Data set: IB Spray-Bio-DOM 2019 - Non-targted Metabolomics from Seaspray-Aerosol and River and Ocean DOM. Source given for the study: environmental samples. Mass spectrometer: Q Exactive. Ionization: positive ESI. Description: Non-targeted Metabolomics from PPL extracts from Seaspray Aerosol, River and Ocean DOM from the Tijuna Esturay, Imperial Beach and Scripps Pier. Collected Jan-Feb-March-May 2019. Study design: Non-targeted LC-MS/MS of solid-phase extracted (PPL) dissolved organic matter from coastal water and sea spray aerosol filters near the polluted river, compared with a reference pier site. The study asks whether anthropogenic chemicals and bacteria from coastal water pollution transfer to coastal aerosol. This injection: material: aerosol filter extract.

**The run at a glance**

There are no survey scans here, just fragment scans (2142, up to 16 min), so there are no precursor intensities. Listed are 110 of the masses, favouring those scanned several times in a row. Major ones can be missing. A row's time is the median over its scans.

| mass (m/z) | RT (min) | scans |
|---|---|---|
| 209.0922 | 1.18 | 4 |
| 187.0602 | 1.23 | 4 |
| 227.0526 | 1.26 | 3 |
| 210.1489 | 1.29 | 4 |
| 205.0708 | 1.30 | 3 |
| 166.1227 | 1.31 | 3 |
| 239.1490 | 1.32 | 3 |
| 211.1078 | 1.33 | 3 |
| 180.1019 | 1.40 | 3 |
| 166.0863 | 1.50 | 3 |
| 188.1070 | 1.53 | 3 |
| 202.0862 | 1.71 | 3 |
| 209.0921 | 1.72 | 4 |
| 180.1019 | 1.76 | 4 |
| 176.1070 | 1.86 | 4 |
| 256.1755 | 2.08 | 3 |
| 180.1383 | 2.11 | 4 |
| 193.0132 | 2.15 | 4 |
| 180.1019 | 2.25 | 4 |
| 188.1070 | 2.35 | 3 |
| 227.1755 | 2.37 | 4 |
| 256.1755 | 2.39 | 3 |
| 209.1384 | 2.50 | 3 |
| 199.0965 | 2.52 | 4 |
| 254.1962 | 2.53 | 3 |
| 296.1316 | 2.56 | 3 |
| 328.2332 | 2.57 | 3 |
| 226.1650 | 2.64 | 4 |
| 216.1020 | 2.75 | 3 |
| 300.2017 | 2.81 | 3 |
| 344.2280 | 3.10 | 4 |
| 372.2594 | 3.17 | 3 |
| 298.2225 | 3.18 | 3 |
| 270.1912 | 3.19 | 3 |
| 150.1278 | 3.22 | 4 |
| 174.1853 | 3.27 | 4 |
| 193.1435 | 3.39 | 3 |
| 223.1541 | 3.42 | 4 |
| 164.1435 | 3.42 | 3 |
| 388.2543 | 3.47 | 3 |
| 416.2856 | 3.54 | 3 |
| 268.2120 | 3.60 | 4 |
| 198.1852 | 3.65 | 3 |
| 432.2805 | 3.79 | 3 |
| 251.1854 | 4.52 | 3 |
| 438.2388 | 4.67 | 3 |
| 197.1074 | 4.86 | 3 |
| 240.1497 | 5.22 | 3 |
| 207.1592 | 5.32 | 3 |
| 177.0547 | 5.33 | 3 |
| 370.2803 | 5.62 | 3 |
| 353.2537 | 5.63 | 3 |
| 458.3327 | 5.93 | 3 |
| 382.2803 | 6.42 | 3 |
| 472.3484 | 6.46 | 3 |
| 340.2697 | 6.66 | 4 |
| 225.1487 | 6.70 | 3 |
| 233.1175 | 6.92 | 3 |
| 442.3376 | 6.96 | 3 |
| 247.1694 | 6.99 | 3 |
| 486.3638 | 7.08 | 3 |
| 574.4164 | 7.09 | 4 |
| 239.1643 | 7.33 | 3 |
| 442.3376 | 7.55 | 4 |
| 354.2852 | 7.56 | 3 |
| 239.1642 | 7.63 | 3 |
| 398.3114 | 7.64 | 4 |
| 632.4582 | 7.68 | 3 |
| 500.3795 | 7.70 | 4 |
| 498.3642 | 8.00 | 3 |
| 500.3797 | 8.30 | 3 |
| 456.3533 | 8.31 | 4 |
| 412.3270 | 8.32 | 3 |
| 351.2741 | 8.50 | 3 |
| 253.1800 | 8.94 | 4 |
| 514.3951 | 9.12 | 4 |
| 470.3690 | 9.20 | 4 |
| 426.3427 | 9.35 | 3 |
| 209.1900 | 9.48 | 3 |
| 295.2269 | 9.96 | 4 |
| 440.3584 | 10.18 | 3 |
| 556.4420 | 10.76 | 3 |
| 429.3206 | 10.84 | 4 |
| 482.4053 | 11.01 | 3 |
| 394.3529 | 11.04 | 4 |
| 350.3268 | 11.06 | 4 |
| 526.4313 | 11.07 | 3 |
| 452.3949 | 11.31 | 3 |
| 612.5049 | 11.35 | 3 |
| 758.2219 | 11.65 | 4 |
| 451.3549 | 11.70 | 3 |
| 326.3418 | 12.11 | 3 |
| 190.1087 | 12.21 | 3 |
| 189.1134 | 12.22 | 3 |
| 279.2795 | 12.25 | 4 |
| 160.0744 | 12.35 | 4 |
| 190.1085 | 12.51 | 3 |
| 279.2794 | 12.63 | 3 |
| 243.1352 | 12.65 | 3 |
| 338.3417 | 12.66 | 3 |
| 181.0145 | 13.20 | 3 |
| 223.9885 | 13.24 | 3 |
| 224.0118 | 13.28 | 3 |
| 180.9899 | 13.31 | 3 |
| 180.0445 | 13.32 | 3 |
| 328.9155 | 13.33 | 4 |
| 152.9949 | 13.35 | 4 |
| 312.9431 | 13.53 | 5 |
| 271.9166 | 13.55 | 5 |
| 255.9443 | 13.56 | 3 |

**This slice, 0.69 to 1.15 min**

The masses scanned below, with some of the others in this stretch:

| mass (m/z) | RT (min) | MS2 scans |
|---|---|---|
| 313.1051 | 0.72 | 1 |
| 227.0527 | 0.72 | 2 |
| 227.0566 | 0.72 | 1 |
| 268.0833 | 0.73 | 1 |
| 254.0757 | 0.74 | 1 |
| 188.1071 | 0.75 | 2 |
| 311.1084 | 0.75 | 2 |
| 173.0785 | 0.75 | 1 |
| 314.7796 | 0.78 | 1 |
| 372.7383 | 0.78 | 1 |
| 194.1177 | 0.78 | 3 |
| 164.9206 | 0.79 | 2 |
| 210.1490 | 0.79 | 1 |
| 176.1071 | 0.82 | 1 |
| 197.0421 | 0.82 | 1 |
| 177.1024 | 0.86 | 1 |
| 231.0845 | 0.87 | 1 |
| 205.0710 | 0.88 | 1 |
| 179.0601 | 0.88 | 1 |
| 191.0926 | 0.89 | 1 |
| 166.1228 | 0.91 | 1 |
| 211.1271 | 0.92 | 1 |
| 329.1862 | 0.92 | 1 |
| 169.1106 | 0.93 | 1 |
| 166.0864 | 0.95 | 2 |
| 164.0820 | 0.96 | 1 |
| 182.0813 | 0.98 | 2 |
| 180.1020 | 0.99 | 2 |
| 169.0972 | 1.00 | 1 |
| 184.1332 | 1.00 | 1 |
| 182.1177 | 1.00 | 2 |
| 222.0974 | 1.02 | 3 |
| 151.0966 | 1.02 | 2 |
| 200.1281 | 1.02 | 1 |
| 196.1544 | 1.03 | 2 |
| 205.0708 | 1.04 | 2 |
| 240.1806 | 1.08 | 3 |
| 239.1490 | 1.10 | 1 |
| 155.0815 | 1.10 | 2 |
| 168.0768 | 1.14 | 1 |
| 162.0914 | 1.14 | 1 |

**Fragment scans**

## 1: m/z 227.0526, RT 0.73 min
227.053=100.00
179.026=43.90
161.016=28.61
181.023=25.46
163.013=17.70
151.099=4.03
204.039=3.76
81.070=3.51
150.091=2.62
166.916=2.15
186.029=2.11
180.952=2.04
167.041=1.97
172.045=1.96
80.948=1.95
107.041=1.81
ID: Tentative composition C8H12NaO6+. This ion alone may not settle the call. Much of the strong signal is not assigned to this ion.

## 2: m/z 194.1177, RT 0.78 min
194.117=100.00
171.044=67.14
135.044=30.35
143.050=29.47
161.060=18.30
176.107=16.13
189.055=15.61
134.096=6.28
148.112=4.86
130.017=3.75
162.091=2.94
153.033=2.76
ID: Ion formula C11H16NO2+; adduct and structure open. A better scan would help confirm this.

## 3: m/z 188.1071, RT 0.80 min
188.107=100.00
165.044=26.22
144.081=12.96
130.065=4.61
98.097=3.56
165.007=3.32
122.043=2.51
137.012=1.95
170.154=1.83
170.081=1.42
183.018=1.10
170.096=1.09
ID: Ion formula C12H14NO+; adduct and structure open. A better scan would help confirm this.

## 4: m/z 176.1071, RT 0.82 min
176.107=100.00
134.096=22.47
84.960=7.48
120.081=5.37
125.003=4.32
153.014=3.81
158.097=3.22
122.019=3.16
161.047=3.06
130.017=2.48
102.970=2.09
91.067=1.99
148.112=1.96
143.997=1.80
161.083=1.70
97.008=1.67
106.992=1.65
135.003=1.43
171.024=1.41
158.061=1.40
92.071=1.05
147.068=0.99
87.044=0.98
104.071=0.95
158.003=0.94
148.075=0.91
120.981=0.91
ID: Ion formula C11H14NO+; adduct and structure open.
Peak assignments:
- 176.107: precursor
- 158.097: C11H12N+
- 148.112: C10H14N+
- 148.075: C9H10NO+
- 134.096: C9H12N+
- 120.081: C8H10N+

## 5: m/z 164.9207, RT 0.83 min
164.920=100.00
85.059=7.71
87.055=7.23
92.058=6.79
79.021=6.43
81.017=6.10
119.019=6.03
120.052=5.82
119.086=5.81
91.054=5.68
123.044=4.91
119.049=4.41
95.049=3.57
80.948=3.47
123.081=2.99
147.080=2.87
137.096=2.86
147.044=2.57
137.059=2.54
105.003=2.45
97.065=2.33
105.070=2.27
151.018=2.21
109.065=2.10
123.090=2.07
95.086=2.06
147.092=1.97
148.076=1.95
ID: No annotation.

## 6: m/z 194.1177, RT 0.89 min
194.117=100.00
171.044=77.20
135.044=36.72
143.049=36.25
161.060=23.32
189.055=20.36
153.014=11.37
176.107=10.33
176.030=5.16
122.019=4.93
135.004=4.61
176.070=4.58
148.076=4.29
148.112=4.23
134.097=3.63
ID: Ion formula C11H16NO2+; adduct and structure open. A better scan would help confirm this.

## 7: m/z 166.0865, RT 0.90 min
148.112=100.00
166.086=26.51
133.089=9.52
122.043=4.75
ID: Ion formula C9H12NO2+; adduct and structure open. Much of the strong signal is not assigned to this ion.

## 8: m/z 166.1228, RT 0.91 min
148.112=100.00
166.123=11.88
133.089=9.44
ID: Ion formula C10H16NO+; adduct and structure open.
Peak assignments:
- 166.123: precursor
- 148.112: C10H14N+

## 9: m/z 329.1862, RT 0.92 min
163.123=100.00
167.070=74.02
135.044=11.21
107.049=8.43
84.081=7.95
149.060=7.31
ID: Likely formula C19H24N2O3 ([M+H]+, ion C19H25N2O3+).
Peak assignments:
- 167.070: C9H11O3+
- 163.123: C10H15N2+
- 149.060: C9H9O2+
- 135.044: C8H7O2+
- 107.049: C7H7O+
- 84.081: C5H10N+

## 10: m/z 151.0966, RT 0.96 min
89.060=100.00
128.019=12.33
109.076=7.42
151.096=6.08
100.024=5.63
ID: Likely Triethylene glycol, OCCOCCOCCO (C6H14O4, [M+H]+). Likely class: Organooxygen compounds.
Peak assignments:
- 151.096: precursor
- 89.060: C4H9O2+ from *CCOCCO
Structure candidates for C6H14O4 [M+H]+, most likely first:
- Triethylene glycol, OCCOCCOCCO (80%)
- other (20%)

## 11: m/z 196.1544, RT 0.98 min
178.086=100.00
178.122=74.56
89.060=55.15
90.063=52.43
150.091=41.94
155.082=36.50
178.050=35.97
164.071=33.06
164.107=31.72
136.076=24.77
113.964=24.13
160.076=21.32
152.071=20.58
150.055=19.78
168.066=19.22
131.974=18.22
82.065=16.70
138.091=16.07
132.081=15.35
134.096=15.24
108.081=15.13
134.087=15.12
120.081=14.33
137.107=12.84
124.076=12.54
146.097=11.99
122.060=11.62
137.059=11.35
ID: Tentative composition C8H22NO4+. This ion alone may not settle the call.

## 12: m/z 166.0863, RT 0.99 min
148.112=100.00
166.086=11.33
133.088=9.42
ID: Ion formula C9H12NO2+; adduct and structure open. Much of the strong signal is not assigned to this ion.

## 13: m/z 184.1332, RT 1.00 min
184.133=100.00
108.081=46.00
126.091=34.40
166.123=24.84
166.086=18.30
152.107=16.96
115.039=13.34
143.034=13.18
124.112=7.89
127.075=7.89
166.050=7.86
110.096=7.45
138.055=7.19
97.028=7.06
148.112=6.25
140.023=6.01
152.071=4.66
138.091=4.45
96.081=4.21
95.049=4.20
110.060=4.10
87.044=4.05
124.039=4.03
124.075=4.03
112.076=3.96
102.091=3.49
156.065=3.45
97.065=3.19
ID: Ion formula C10H18NO2+; adduct and structure open.
Peak assignments:
- 184.133: precursor
- 166.123: C10H16NO+
- 152.107: C9H14NO+
- 148.112: C10H14N+
- 138.091: C8H12NO+
- 127.075: C7H11O2+
- 126.091: C7H12NO+
- 124.112: C8H14N+
- 124.075: C7H10NO+
- 112.076: C6H10NO+
- 110.096: C7H12N+
- 110.060: C6H8NO+
- 108.081: C7H10N+
- 102.091: C5H12NO+
- 97.065: C6H9O+
- 97.028: C5H5O2+
- 96.081: C6H10N+
- 95.049: C6H7O+
- 87.044: C4H7O2+

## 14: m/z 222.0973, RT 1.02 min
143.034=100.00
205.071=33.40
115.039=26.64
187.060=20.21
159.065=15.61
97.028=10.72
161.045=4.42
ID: Likely formula C8H12O6 ([M+NH4]+, ion C8H16NO6+).
Peak assignments:
- 205.071: C8H13O6+
- 187.060: C8H11O5+
- 161.045: C6H9O5+
- 159.065: C7H11O4+
- 143.034: C6H7O4+
- 115.039: C5H7O3+
- 97.028: C5H5O2+

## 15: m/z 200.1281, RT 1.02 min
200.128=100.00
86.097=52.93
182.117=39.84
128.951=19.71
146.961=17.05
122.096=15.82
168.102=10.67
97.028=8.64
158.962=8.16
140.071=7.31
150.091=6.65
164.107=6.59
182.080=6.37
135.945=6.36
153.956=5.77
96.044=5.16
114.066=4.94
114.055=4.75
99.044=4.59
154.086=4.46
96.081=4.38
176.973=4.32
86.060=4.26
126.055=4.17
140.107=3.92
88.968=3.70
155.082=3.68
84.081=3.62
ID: Ion formula C10H18NO3+; adduct and structure open.
Peak assignments:
- 200.128: precursor
- 182.117: C10H16NO2+
- 168.102: C9H14NO2+
- 164.107: C10H14NO+
- 154.086: C8H12NO2+
- 150.091: C9H12NO+
- 140.107: C8H14NO+
- 140.071: C7H10NO2+
- 126.055: C6H8NO2+
- 122.096: C8H12N+
- 114.055: C5H8NO2+
- 99.044: C5H7O2+
- 97.028: C5H5O2+
- 96.081: C6H10N+
- 96.044: C5H6NO+
- 86.097: C5H12N+
- 86.060: C4H8NO+
- 84.081: C5H10N+
Structure candidates for C10H17NO3 [M+H]+, most likely first:
- Tussilagine, COC(=O)C1C2CCCN2CC1(C)O (9%)
- COC(=O)C1C(O)CN2CCCC12C (3%)
- Eprenetapopt, COCC1(CO)C(=O)C2CCN1CC2 (3%)
- other (85%)

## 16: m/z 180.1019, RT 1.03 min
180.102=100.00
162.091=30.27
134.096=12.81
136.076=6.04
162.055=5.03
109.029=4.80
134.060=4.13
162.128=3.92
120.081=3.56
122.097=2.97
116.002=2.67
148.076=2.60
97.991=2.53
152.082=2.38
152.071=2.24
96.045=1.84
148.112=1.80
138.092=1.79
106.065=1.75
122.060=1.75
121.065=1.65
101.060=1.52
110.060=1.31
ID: Likely formula C10H13NO2 ([M+H]+, ion C10H14NO2+).
Peak assignments:
- 180.102: precursor
- 162.091: C10H12NO+
- 152.071: C8H10NO2+
- 148.076: C9H10NO+
- 138.092: C8H12NO+
- 136.076: C8H10NO+
- 134.096: C9H12N+
- 134.060: C8H8NO+
- 122.097: C8H12N+
- 122.060: C7H8NO+
- 121.065: C8H9O+
- 120.081: C8H10N+
- 110.060: C6H8NO+
- 109.029: C6H5O2+
- 106.065: C7H8N+
- 101.060: C5H9O2+
- 96.045: C5H6NO+
Structure candidates for C10H13NO2 [M+H]+, most likely first:
- fusaric acid, CCCCc1ccc(C(=O)O)nc1 (19%)
- 3-(5-ethyl-2-pyridinyl)propanoic acid, CCc1ccc(CCC(=O)O)nc1 (4%)
- other (77%)

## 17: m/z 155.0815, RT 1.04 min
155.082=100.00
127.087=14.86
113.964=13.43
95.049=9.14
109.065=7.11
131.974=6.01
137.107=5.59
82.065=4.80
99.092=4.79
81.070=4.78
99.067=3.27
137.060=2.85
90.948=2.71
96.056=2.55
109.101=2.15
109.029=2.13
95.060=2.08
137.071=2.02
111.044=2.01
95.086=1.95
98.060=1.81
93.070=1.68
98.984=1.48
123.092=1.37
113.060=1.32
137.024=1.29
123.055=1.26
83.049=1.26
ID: Tentatively Cyclo-prolylglycine, O=C1NCC(=O)N2CCCC12 or a related isomer (C7H10N2O2, [M+H]+).

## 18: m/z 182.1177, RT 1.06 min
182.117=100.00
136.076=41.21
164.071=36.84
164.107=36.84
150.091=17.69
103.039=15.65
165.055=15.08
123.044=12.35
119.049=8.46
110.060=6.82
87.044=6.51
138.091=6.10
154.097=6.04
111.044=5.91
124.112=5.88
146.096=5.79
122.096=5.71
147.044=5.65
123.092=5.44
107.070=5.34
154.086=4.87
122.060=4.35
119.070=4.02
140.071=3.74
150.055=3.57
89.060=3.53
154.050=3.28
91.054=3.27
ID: Ion formula C10H16NO2+; adduct and structure open.
Peak assignments:
- 182.117: precursor
- 164.107: C10H14NO+
- 154.086: C8H12NO2+
- 150.091: C9H12NO+
- 146.096: C10H12N+
- 140.071: C7H10NO2+
- 138.091: C8H12NO+
- 136.076: C8H10NO+
- 124.112: C8H14N+
- 123.044: C7H7O2+
- 122.096: C8H12N+
- 122.060: C7H8NO+
- 119.049: C8H7O+
- 111.044: C6H7O2+
- 110.060: C6H8NO+
- 91.054: C7H7+
- 87.044: C4H7O2+

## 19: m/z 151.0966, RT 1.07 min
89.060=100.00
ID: Ion formula C6H15O4+; adduct and structure open. Likely class: Organooxygen compounds.
Peak assignments:
- 89.060: C4H9O2+

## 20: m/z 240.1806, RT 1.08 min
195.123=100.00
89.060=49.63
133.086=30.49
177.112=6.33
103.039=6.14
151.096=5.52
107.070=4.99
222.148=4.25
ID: Likely formula C10H22O5 ([M+NH4]+, ion C10H26NO5+). Likely class: Organooxygen compounds.
Peak assignments:
- 195.123: C8H19O5+
- 177.112: C8H17O4+
- 151.096: C6H15O4+
- 107.070: C4H11O3+
- 103.039: C4H7O3+
- 89.060: C4H9O2+
Structure candidates for C10H22O5 [M+NH4]+, most likely first:
- 3,6,9,12-Tetraoxatetradecan-1-ol, CCOCCOCCOCCOCCO (43%)
- other (57%)

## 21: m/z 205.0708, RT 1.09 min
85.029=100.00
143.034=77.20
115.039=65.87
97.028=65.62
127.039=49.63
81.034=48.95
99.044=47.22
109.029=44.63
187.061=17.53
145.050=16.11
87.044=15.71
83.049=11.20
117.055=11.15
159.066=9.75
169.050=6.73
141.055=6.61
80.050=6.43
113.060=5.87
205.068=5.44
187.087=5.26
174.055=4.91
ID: Elutes with scan 14, and the two masses fit one molecule, C8H12O6, as [M+NH4]+ there and [M+H]+ here. That would make the ion C8H13O6+.
Peak assignments:
- 169.050: C8H9O4+
- 145.050: C6H9O4+
- 143.034: C6H7O4+
- 141.055: C7H9O3+
- 127.039: C6H7O3+
- 115.039: C5H7O3+
- 113.060: C6H9O2+
- 109.029: C6H5O2+
- 99.044: C5H7O2+
- 97.028: C5H5O2+
- 87.044: C4H7O2+
- 85.029: C4H5O2+
- 83.049: C5H7O+
- 81.034: C5H5O+

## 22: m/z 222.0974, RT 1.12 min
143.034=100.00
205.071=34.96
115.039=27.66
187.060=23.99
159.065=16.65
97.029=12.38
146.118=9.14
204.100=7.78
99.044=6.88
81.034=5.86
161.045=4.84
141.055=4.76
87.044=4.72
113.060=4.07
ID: Likely formula C8H12O6 ([M+NH4]+, ion C8H16NO6+).
Peak assignments:
- 205.071: C8H13O6+
- 187.060: C8H11O5+
- 161.045: C6H9O5+
- 159.065: C7H11O4+
- 143.034: C6H7O4+
- 141.055: C7H9O3+
- 115.039: C5H7O3+
- 113.060: C6H9O2+
- 99.044: C5H7O2+
- 97.029: C5H5O2+
- 87.044: C4H7O2+
- 81.034: C5H5O+

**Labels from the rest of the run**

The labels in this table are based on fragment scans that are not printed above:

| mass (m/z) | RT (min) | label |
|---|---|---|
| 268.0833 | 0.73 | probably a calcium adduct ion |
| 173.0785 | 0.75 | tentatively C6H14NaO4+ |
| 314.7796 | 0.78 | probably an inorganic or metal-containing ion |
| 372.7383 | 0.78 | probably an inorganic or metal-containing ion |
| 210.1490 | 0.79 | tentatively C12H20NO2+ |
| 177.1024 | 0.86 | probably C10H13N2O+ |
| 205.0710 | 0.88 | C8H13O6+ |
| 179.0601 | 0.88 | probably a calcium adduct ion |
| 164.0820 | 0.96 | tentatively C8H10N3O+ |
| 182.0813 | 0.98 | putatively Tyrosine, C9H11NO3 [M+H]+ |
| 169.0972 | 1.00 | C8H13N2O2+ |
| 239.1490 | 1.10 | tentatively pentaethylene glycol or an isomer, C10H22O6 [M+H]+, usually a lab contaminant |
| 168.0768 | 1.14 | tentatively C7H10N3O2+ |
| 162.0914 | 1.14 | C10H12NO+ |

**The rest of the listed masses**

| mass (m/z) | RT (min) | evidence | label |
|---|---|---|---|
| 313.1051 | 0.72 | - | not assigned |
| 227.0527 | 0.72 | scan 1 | tentatively C8H12NaO6+ (the spectrum may be mixed) |
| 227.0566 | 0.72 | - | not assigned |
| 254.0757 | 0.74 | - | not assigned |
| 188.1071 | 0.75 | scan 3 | probably C12H14NO+ |
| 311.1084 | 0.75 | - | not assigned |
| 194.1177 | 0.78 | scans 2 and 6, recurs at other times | probably C11H16NO2+ (perhaps background, or a peak's tail) |
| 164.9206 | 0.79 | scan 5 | not assigned |
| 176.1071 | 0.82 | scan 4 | C11H14NO+ |
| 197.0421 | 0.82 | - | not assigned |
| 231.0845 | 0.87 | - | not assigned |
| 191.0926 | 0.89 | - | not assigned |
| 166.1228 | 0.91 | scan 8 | C10H16NO+ |
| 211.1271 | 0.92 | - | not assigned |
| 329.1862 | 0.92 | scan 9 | probably C19H24N2O3 [M+H]+ |
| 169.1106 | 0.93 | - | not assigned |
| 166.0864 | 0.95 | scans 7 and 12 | probably C9H12NO2+ (the spectrum may be mixed) |
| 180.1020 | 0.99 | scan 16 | probably C10H13NO2 [M+H]+ |
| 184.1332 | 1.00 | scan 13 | C10H18NO2+ |
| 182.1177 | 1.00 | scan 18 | C10H16NO2+ |
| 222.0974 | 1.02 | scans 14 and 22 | probably C8H12O6 [M+NH4]+ |
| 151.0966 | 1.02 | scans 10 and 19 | likely Triethylene glycol, C6H14O4 [M+H]+, usually a lab contaminant |
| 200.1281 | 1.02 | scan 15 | C10H18NO3+ |
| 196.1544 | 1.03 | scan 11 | tentatively C8H22NO4+ |
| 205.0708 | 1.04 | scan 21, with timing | probably [M+H]+ of the molecule that gives 222.0974 (C8H12O6) |
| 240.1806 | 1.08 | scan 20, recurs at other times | probably C10H22O5 [M+NH4]+ (perhaps background, or a peak's tail) |
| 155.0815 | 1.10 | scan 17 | tentatively Cyclo-prolylglycine or an isomer, C7H10N2O2 [M+H]+ |

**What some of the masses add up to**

- At 1.02 min, 2 masses probably come from one molecule, C8H12O6: 222.0974 [M+NH4]+ and 205.0708 [M+H]+.